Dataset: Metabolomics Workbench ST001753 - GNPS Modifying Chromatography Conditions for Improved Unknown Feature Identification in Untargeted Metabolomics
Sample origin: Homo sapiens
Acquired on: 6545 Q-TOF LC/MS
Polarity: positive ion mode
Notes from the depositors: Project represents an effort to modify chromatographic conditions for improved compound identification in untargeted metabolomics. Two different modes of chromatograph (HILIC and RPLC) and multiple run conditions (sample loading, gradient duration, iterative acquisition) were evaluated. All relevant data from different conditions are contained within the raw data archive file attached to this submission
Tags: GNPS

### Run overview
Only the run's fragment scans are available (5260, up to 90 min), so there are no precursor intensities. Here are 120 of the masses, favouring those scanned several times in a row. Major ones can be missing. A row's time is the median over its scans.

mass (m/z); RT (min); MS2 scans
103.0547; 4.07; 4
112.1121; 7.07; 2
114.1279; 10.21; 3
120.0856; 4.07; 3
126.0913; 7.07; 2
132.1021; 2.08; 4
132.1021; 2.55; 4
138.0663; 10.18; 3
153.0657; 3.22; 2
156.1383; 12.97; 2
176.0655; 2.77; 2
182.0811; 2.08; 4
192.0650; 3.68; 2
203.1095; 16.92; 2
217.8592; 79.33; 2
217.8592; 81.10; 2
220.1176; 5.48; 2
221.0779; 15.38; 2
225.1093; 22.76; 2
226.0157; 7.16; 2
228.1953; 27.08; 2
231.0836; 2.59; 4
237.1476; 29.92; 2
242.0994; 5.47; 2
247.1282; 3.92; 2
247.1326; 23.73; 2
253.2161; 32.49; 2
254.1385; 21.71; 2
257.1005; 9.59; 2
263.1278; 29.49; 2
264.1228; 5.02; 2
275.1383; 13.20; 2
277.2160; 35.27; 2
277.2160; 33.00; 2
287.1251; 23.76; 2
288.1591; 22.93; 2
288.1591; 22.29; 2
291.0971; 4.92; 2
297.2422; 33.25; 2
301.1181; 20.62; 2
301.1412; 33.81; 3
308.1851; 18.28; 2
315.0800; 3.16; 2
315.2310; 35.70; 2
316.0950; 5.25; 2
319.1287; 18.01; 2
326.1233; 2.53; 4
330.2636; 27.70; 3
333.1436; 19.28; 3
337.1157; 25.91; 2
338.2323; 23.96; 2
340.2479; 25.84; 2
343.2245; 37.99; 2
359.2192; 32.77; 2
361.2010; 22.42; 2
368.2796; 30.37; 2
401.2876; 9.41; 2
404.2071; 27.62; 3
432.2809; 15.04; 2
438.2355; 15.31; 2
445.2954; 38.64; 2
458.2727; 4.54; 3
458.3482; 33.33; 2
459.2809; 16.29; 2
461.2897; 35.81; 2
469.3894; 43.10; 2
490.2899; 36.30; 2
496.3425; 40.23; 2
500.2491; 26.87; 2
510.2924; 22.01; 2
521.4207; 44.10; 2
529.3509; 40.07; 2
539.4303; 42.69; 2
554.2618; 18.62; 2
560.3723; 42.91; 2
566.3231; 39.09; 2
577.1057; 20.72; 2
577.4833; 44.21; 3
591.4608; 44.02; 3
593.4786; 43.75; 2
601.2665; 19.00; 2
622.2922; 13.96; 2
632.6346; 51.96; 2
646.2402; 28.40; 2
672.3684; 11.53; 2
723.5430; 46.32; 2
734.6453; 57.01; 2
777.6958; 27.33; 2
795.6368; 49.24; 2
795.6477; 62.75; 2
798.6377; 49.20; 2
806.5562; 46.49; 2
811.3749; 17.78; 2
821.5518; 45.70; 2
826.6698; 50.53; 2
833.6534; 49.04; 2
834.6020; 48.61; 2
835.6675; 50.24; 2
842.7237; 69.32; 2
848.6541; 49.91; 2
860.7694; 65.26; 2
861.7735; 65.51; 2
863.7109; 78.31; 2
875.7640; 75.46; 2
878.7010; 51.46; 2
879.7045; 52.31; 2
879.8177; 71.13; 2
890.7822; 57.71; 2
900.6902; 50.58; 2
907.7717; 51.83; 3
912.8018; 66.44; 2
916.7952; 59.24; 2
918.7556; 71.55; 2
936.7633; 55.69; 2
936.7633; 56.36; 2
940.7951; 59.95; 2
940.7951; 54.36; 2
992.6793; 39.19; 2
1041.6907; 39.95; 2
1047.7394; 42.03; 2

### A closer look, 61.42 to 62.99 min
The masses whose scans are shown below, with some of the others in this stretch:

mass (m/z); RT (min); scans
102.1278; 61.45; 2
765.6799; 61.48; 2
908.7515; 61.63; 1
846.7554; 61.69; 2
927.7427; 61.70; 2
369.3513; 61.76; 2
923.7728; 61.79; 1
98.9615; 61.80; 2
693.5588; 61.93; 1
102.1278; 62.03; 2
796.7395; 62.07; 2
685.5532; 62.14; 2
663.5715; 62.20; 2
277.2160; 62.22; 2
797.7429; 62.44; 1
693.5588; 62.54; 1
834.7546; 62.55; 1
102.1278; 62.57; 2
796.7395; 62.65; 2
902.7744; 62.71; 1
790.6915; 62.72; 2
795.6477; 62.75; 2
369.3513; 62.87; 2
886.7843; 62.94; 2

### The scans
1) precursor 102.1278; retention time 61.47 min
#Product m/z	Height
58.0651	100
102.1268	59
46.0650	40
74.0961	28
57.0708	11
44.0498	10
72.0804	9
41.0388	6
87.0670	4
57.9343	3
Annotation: [M+H]+ of C6H15N; a weak lead is Triethylamine, CCN(CC)CC or something close to it. Confidence 0.50. Class: Organonitrogen compounds.
Possible structures for C6H15N [M+H]+ (probability): Triethylamine, CCN(CC)CC, p=48%; not listed, p=52%
Annotated peaks: m/z 41.0388 C3H5+; m/z 44.0498 C2H6N+ (C4H10 lost); m/z 46.0650 C2H8N+ (C4H8 lost); m/z 58.0651 C3H8N+ (C3H8 lost); m/z 72.0804 C4H10N+ (C2H6 lost); m/z 74.0961 C4H12N+ (C2H4 lost); m/z 102.1268 C6H16N+ (precursor)

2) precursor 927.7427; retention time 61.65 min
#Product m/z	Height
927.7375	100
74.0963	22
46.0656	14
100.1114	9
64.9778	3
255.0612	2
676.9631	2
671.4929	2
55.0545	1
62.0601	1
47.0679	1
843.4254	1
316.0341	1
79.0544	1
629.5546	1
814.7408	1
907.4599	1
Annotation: Fragments with one fitting formula: 100.1114 C6H14N+, 74.0963 C4H12N+, 55.0545 C4H7+, 46.0656 C2H8N+.

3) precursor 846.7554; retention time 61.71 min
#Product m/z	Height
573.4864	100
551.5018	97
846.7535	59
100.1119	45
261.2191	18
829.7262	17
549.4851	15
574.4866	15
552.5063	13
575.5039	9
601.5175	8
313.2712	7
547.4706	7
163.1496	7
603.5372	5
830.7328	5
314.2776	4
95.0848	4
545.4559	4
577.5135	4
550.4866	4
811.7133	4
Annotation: The ion is C53H100NO6+. Confidence 0.99. Class: Glycerolipids.
Annotated peaks: m/z 547.4706 C35H63O4+; m/z 549.4851 C35H65O4+; m/z 551.5018 C35H67O4+; m/z 573.4864 C37H65O4+; m/z 575.5039 C37H67O4+; m/z 601.5175 C39H69O4+; m/z 829.7262 C53H97O6+ (NH3 lost); m/z 846.7535 C53H100NO6+ (precursor)

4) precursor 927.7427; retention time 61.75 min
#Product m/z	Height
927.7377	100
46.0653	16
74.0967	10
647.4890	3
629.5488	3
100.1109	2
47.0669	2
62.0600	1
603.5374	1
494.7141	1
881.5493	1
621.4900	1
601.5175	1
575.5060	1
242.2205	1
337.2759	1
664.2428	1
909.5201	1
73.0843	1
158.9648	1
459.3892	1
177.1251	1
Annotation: Fragments with one fitting formula: 74.0967 C4H12N+, 62.0600 C2H8NO+, 46.0653 C2H8N+.

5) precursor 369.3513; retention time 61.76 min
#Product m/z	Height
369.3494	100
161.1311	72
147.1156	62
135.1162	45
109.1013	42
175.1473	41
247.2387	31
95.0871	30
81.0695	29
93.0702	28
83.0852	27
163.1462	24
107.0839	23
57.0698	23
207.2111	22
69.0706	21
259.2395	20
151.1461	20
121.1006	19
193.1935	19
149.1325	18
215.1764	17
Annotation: [M+H-2H2O]+ of C27H48O2; a weak lead is 5-beta-cholestan-3-beta,6-beta-diol, CC(C)CCCC(C)C1CCC2C3CC(O)C4CC(O)CCC4(C)C3CCC12C or something close to it. Confidence 0.65. Class: Steroids and steroid derivatives. This scan alone may not settle the call.
Annotated peaks: m/z 57.0698 C4H9+; m/z 69.0706 C5H9+; m/z 81.0695 C6H9+; m/z 83.0852 C6H11+; m/z 93.0702 C7H9+; m/z 109.1013 C8H13+; m/z 121.1006 C9H13+; m/z 135.1162 C10H15+; m/z 147.1156 C11H15+; m/z 149.1325 C11H17+; m/z 161.1311 C12H17+; m/z 175.1473 C13H19+ (C14H26 lost); m/z 207.2111 C15H27+ (C12H18 lost); m/z 369.3494 C27H45+ (precursor)

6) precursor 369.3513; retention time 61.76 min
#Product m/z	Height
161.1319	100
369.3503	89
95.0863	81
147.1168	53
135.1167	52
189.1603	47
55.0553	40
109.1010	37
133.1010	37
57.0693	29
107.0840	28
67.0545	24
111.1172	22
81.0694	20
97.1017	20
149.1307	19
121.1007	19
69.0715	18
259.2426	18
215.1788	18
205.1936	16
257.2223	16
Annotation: [M+H-2H2O]+ of C27H48O2; a weak lead is 5-beta-cholestan-3-beta,6-beta-diol, CC(C)CCCC(C)C1CCC2C3CC(O)C4CC(O)CCC4(C)C3CCC12C or something close to it. Confidence 0.65. Class: Steroids and steroid derivatives.
Annotated peaks: m/z 57.0693 C4H9+; m/z 67.0545 C5H7+; m/z 81.0694 C6H9+; m/z 97.1017 C7H13+; m/z 109.1010 C8H13+; m/z 111.1172 C8H15+; m/z 121.1007 C9H13+; m/z 133.1010 C10H13+; m/z 135.1167 C10H15+; m/z 147.1168 C11H15+; m/z 161.1319 C12H17+; m/z 215.1788 C16H23+ (C11H22 lost); m/z 259.2426 C19H31+ (C8H14 lost); m/z 369.3503 C27H45+ (precursor)

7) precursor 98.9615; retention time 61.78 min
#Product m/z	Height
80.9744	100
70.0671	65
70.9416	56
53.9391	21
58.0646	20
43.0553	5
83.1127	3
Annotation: Reads as inorganic or metal-containing ion. Confidence 0.80.

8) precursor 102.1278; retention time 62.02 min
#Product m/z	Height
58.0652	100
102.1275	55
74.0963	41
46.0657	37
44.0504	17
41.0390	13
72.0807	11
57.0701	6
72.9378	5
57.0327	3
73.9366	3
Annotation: [M+H]+ of C6H15N; a weak lead is Triethylamine, CCN(CC)CC or something close to it. Confidence 0.50. Class: Organonitrogen compounds.
Possible structures for C6H15N [M+H]+ (probability): Triethylamine, CCN(CC)CC, p=48%; not listed, p=52%
Annotated peaks: m/z 41.0390 C3H5+; m/z 44.0504 C2H6N+ (C4H10 lost); m/z 46.0657 C2H8N+ (C4H8 lost); m/z 57.0701 C4H9+ (C2H7N lost); m/z 58.0652 C3H8N+ (C3H8 lost); m/z 72.0807 C4H10N+ (C2H6 lost); m/z 74.0963 C4H12N+ (C2H4 lost); m/z 102.1275 C6H16N+ (precursor)

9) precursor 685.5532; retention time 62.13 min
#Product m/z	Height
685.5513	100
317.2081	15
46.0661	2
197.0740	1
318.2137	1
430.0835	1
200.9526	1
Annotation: [M+Na]+ of C45H74O3; a weak lead is CCCc1oc(CCCCCCCCC(=O)OC2CCC3(C)C(=CCC4C3CCC3(C)C(C(C)CCCC(C)C)CCC43)C2)c(C)c1C or something close to it. Confidence 0.52. Class: Steroids and steroid derivatives. This ion alone may not settle the call.
Annotated peaks: m/z 317.2081 C18H30NaO3+; m/z 685.5513 C45H74NaO3+ (precursor)

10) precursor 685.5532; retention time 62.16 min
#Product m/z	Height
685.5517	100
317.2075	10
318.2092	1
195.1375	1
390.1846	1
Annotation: Tentatively the lipid CE 18:3;O (C45H74O3, [M+Na]+). Confidence 0.53.
Annotated peaks: m/z 195.1375 C12H19O2+; m/z 317.2075 C18H30NaO3+; m/z 685.5517 C45H74NaO3+ (precursor)

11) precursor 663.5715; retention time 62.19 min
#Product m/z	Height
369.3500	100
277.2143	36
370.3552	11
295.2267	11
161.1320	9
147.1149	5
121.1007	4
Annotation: Elutes with scan 9, and the two masses fit one molecule, C45H74O3, as [M+Na]+ there and [M+H]+ here. So this ion is probably C45H75O3+.
Possible structures for C45H74O3 [M+H]+ (probability): CCCCCc1oc(CCCCCCC(=O)OC2CCC3(C)C(=CCC4C3CCC3(C)C(C(C)CCCC(C)C)CCC43)C2)c(C)c1C, p=14%; not listed, p=86%
Annotated peaks: m/z 161.1320 C12H17+; m/z 277.2143 C18H29O2+; m/z 295.2267 C18H31O3+; m/z 369.3500 C27H45+

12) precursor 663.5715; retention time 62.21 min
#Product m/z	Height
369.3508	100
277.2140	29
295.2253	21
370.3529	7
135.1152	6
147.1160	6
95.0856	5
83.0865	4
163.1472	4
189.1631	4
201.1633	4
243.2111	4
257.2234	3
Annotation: Elutes with scan 9, and together they fit one molecule, C45H74O3, as [M+Na]+ there and [M+H]+ here. The ion is then C45H75O3+.
Possible structures for C45H74O3 [M+H]+ (probability): CCCCCc1oc(CCCCCCC(=O)OC2CCC3(C)C(=CCC4C3CCC3(C)C(C(C)CCCC(C)C)CCC43)C2)c(C)c1C, p=14%; not listed, p=86%
Annotated peaks: m/z 95.0856 C7H11+; m/z 147.1160 C11H15+; m/z 163.1472 C12H19+; m/z 295.2253 C18H31O3+; m/z 369.3508 C27H45+

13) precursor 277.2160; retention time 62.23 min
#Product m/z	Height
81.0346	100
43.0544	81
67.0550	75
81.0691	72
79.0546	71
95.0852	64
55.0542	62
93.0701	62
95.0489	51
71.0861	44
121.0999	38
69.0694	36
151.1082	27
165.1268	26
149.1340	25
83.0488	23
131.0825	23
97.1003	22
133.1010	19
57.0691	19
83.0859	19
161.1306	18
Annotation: The ion is C18H29O2+. Confidence 1.00.
Annotated peaks: m/z 43.0544 C3H7+; m/z 55.0542 C4H7+; m/z 57.0691 C4H9+; m/z 67.0550 C5H7+; m/z 69.0694 C5H9+; m/z 71.0861 C5H11+; m/z 79.0546 C6H7+ (C12H22O2 lost); m/z 81.0691 C6H9+ (C12H20O2 lost); m/z 83.0488 C5H7O+ (C13H22O lost); m/z 83.0859 C6H11+ (C12H18O2 lost); m/z 93.0701 C7H9+ (C11H20O2 lost); m/z 95.0489 C6H7O+ (C12H22O lost); m/z 95.0852 C7H11+ (C11H18O2 lost); m/z 97.1003 C7H13+ (C11H16O2 lost); m/z 133.1010 C10H13+ (C8H16O2 lost); m/z 165.1268 C11H17O+ (C7H12O lost)

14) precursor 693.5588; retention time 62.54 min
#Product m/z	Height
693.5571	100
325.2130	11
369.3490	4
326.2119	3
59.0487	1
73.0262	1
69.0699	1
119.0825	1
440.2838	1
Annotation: Likely the lipid CE 20:5 (C47H74O2, [M+Na]+). Confidence 0.71.
Annotated peaks: m/z 59.0487 C3H7O+; m/z 69.0699 C5H9+; m/z 325.2130 C20H30NaO2+; m/z 693.5571 C47H74NaO2+ (precursor)

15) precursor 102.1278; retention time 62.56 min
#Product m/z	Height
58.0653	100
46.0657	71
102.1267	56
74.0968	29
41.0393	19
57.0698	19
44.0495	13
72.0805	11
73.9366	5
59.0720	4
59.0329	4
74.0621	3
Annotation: [M+H]+ of C6H15N; a weak lead is Triethylamine, CCN(CC)CC or something close to it. Confidence 0.50. Class: Organonitrogen compounds.
Possible structures for C6H15N [M+H]+ (probability): Triethylamine, CCN(CC)CC, p=47%; not listed, p=53%
Annotated peaks: m/z 41.0393 C3H5+; m/z 44.0495 C2H6N+ (C4H10 lost); m/z 46.0657 C2H8N+ (C4H8 lost); m/z 57.0698 C4H9+ (C2H7N lost); m/z 58.0653 C3H8N+ (C3H8 lost); m/z 72.0805 C4H10N+ (C2H6 lost); m/z 74.0968 C4H12N+ (C2H4 lost); m/z 102.1267 C6H16N+ (precursor)

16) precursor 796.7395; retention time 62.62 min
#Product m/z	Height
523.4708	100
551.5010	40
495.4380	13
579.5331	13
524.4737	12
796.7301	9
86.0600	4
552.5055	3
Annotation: Lipid: TG 46:0 (C49H94O6, [M+NH4]+).
Annotated peaks: m/z 86.0600 C4H8NO+; m/z 495.4380 C31H59O4+; m/z 523.4708 C33H63O4+; m/z 551.5010 C35H67O4+; m/z 579.5331 C37H71O4+; m/z 796.7301 C49H98NO6+ (precursor)

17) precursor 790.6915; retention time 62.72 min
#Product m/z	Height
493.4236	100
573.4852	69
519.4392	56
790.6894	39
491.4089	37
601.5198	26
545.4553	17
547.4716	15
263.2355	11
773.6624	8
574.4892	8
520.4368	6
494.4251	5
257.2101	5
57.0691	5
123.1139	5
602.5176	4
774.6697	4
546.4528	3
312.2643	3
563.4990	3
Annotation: triacylglycerol; TG 46:3; C49H88O6; [M+NH4]+.
Annotated peaks: m/z 57.0691 C4H9+; m/z 257.2101 C15H29O3+; m/z 263.2355 C18H31O+; m/z 491.4089 C31H55O4+; m/z 493.4236 C31H57O4+; m/z 519.4392 C33H59O4+; m/z 520.4368 C32H58NO4+; m/z 545.4553 C35H61O4+; m/z 547.4716 C35H63O4+; m/z 573.4852 C37H65O4+; m/z 601.5198 C39H69O4+ (C10H23NO2 lost); m/z 773.6624 C49H89O6+ (NH3 lost); m/z 790.6894 C49H92NO6+ (precursor)

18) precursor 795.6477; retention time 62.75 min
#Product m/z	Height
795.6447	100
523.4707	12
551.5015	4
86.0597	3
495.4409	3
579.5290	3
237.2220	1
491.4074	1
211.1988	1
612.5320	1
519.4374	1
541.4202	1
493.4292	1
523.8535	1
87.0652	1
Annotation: Elutes with scan 17, and the two masses fit one molecule, C49H88O6, as [M+NH4]+ there and [M+Na]+ here. The ion is then C49H88NaO6+.
Annotated peaks: m/z 237.2220 C16H29O+; m/z 495.4409 C31H59O4+; m/z 541.4202 C33H58NaO4+; m/z 579.5290 C35H72NaO4+; m/z 795.6447 C49H88NaO6+ (precursor)

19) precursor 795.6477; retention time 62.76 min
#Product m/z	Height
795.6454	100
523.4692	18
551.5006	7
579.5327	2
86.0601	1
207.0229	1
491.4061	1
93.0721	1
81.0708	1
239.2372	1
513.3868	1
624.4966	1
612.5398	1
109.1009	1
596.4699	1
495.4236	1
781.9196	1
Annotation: Comes out with scan 17, and together they fit one molecule, C49H88O6, as [M+NH4]+ there and [M+Na]+ here. That would make the ion C49H88NaO6+.
Annotated peaks: m/z 239.2372 C16H31O+; m/z 795.6454 C49H88NaO6+ (precursor)

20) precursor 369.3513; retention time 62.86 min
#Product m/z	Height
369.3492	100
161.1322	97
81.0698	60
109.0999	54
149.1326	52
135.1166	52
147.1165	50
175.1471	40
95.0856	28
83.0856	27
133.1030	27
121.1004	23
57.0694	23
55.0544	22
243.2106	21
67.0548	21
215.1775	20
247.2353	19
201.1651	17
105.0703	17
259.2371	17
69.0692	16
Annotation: The ion is C27H45+. Confidence 1.00. Class: Steroids and steroid derivatives.
Possible structures (probability): Cholestan-3-One, CC(C)CCCC(C)C1CCC2C3CCC4CC(=O)CCC4(C)C3CCC12C as [M+H-H2O]+, p=18%; 5-beta-cholestan-3-beta,6-beta-diol, CC(C)CCCC(C)C1CCC2C3CC(O)C4CC(O)CCC4(C)C3CCC12C as [M+H-2H2O]+, p=7%; 5beta-cholestane-3alpha,7alpha-diol, CC(C)CCCC(C)C1CCC2C3C(O)CC4CC(O)CCC4(C)C3CCC12C as [M+H-2H2O]+, p=6%; 5alpha-Hydroxycholesterol, CC(C)CCCC(C)C1CCC2C3CCC4(O)CC(O)CCC4(C)C3CCC12C as [M+H-2H2O]+, p=6%; CC(C)CCCC(C)C1CCC2C3CCC4CC(O)CC(O)C4(C)C3CCC12C as [M+H-2H2O]+, p=5%; not listed, p=58%
Annotated peaks: m/z 55.0544 C4H7+; m/z 57.0694 C4H9+; m/z 67.0548 C5H7+; m/z 69.0692 C5H9+; m/z 81.0698 C6H9+; m/z 83.0856 C6H11+; m/z 95.0856 C7H11+; m/z 105.0703 C8H9+; m/z 121.1004 C9H13+; m/z 135.1166 C10H15+; m/z 147.1165 C11H15+; m/z 149.1326 C11H17+; m/z 161.1322 C12H17+; m/z 175.1471 C13H19+ (C14H26 lost); m/z 243.2106 C18H27+ (C9H18 lost); m/z 369.3492 C27H45+ (precursor)

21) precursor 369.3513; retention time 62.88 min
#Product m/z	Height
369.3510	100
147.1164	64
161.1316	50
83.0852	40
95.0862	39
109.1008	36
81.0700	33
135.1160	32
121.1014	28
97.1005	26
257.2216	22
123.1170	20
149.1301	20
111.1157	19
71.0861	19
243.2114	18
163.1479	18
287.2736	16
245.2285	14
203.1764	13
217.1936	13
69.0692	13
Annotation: The ion is C27H45+. Confidence 1.00. Class: Steroids and steroid derivatives.
Annotated peaks: m/z 69.0692 C5H9+; m/z 71.0861 C5H11+; m/z 81.0700 C6H9+; m/z 83.0852 C6H11+; m/z 95.0862 C7H11+; m/z 97.1005 C7H13+; m/z 109.1008 C8H13+; m/z 111.1157 C8H15+; m/z 121.1014 C9H13+; m/z 123.1170 C9H15+; m/z 135.1160 C10H15+; m/z 147.1164 C11H15+; m/z 161.1316 C12H17+; m/z 163.1479 C12H19+; m/z 217.1936 C16H25+ (C11H20 lost); m/z 287.2736 C21H35+ (C6H10 lost); m/z 369.3510 C27H45+ (precursor)

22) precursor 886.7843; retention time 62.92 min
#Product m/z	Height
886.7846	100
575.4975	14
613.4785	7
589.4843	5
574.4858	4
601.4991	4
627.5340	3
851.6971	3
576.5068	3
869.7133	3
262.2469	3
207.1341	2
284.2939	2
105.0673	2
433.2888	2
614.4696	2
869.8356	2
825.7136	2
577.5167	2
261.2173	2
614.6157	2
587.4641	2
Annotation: [M+NH4]+ of TG 53:4, C56H100O6 (rule-based lipid annotation). Sum composition; the individual chains are not resolved.
Annotated peaks: m/z 284.2939 C18H38NO+; m/z 577.5167 C37H69O4+; m/z 587.4641 C37H63O5+; m/z 589.4843 C37H65O5+; m/z 627.5340 C41H71O4+; m/z 886.7846 C56H104NO6+ (precursor)

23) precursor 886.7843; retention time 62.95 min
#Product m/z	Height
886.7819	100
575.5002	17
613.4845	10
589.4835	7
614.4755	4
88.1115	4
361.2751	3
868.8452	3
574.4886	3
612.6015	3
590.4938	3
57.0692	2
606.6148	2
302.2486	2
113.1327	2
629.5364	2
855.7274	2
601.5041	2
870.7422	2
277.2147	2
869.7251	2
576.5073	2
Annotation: Ion formula probably C56H104NO6+. Confidence 0.86. Class: Glycerolipids.
Annotated peaks: m/z 57.0692 C4H9+; m/z 113.1327 C8H17+; m/z 277.2147 C18H29O2+; m/z 302.2486 C20H32NO+; m/z 361.2751 C26H35N+•; m/z 575.5002 C37H67O4+; m/z 589.4835 C37H65O5+; m/z 606.6148 C40H80NO2+; m/z 629.5364 C40H71NO4+•; m/z 886.7819 C56H104NO6+ (precursor)

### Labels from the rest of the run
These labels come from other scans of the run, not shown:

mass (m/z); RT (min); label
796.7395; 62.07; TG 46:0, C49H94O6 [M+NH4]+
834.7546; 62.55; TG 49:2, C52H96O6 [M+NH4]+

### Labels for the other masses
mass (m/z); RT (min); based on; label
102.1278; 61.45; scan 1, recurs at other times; tentatively Triethylamine or an isomer, C6H15N [M+H]+, usually a lab contaminant (perhaps background, or a peak's tail)
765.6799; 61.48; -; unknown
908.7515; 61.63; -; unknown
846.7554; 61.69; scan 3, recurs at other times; C53H100NO6+ (perhaps background, or a peak's tail)
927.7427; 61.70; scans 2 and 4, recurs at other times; unknown (perhaps background, or a peak's tail)
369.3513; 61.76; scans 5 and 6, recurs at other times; tentatively 5-beta-cholestan-3-beta,6-beta-diol or an isomer, C27H48O2 [M+H-2H2O]+ (perhaps background, or a peak's tail)
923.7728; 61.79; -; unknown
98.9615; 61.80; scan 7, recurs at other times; probably an inorganic or metal-containing ion (perhaps background, or a peak's tail)
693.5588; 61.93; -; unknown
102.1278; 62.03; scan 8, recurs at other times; tentatively Triethylamine or an isomer, C6H15N [M+H]+, usually a lab contaminant (perhaps background, or a peak's tail)
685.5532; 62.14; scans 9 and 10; tentatively CCCc1oc(CCCCCCCCC(=O)OC2CCC3(C)C(=CCC4C3CCC3(C)C(C(C)CCCC(C)C)CCC43)C2)c(C)c1C or an isomer, C45H74O3 [M+Na]+
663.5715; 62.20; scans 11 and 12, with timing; probably [M+H]+ of the molecule that gives 685.5532 (C45H74O3)
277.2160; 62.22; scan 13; C18H29O2+
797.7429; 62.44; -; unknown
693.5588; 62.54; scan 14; likely CE 20:5, C47H74O2 [M+Na]+
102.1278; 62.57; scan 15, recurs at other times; tentatively Triethylamine or an isomer, C6H15N [M+H]+, usually a lab contaminant (perhaps background, or a peak's tail)
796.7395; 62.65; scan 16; TG 46:0, C49H94O6 [M+NH4]+
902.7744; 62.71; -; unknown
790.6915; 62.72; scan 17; TG 46:3, C49H88O6 [M+NH4]+
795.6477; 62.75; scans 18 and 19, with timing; probably [M+Na]+ of the molecule that gives 790.6915 (TG 46:3)
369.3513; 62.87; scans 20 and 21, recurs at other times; C27H45+ (perhaps background, or a peak's tail)
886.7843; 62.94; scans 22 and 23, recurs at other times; TG 53:4, C56H100O6 [M+NH4]+ (perhaps background, or a peak's tail)

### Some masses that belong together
- At 62.14 min, 2 masses probably come from one molecule, tentatively CCCc1oc(CCCCCCCCC(=O)OC2CCC3(C)C(=CCC4C3CCC3(C)C(C(C)CCCC(C)C)CCC43)C2)c(C)c1C or an isomer (C45H74O3): 685.5532 [M+Na]+ and 663.5715 [M+H]+.
- At 62.72 min, 2 masses probably come from one molecule, TG 46:3 (C49H88O6): 790.6915 [M+NH4]+ and 795.6477 [M+Na]+.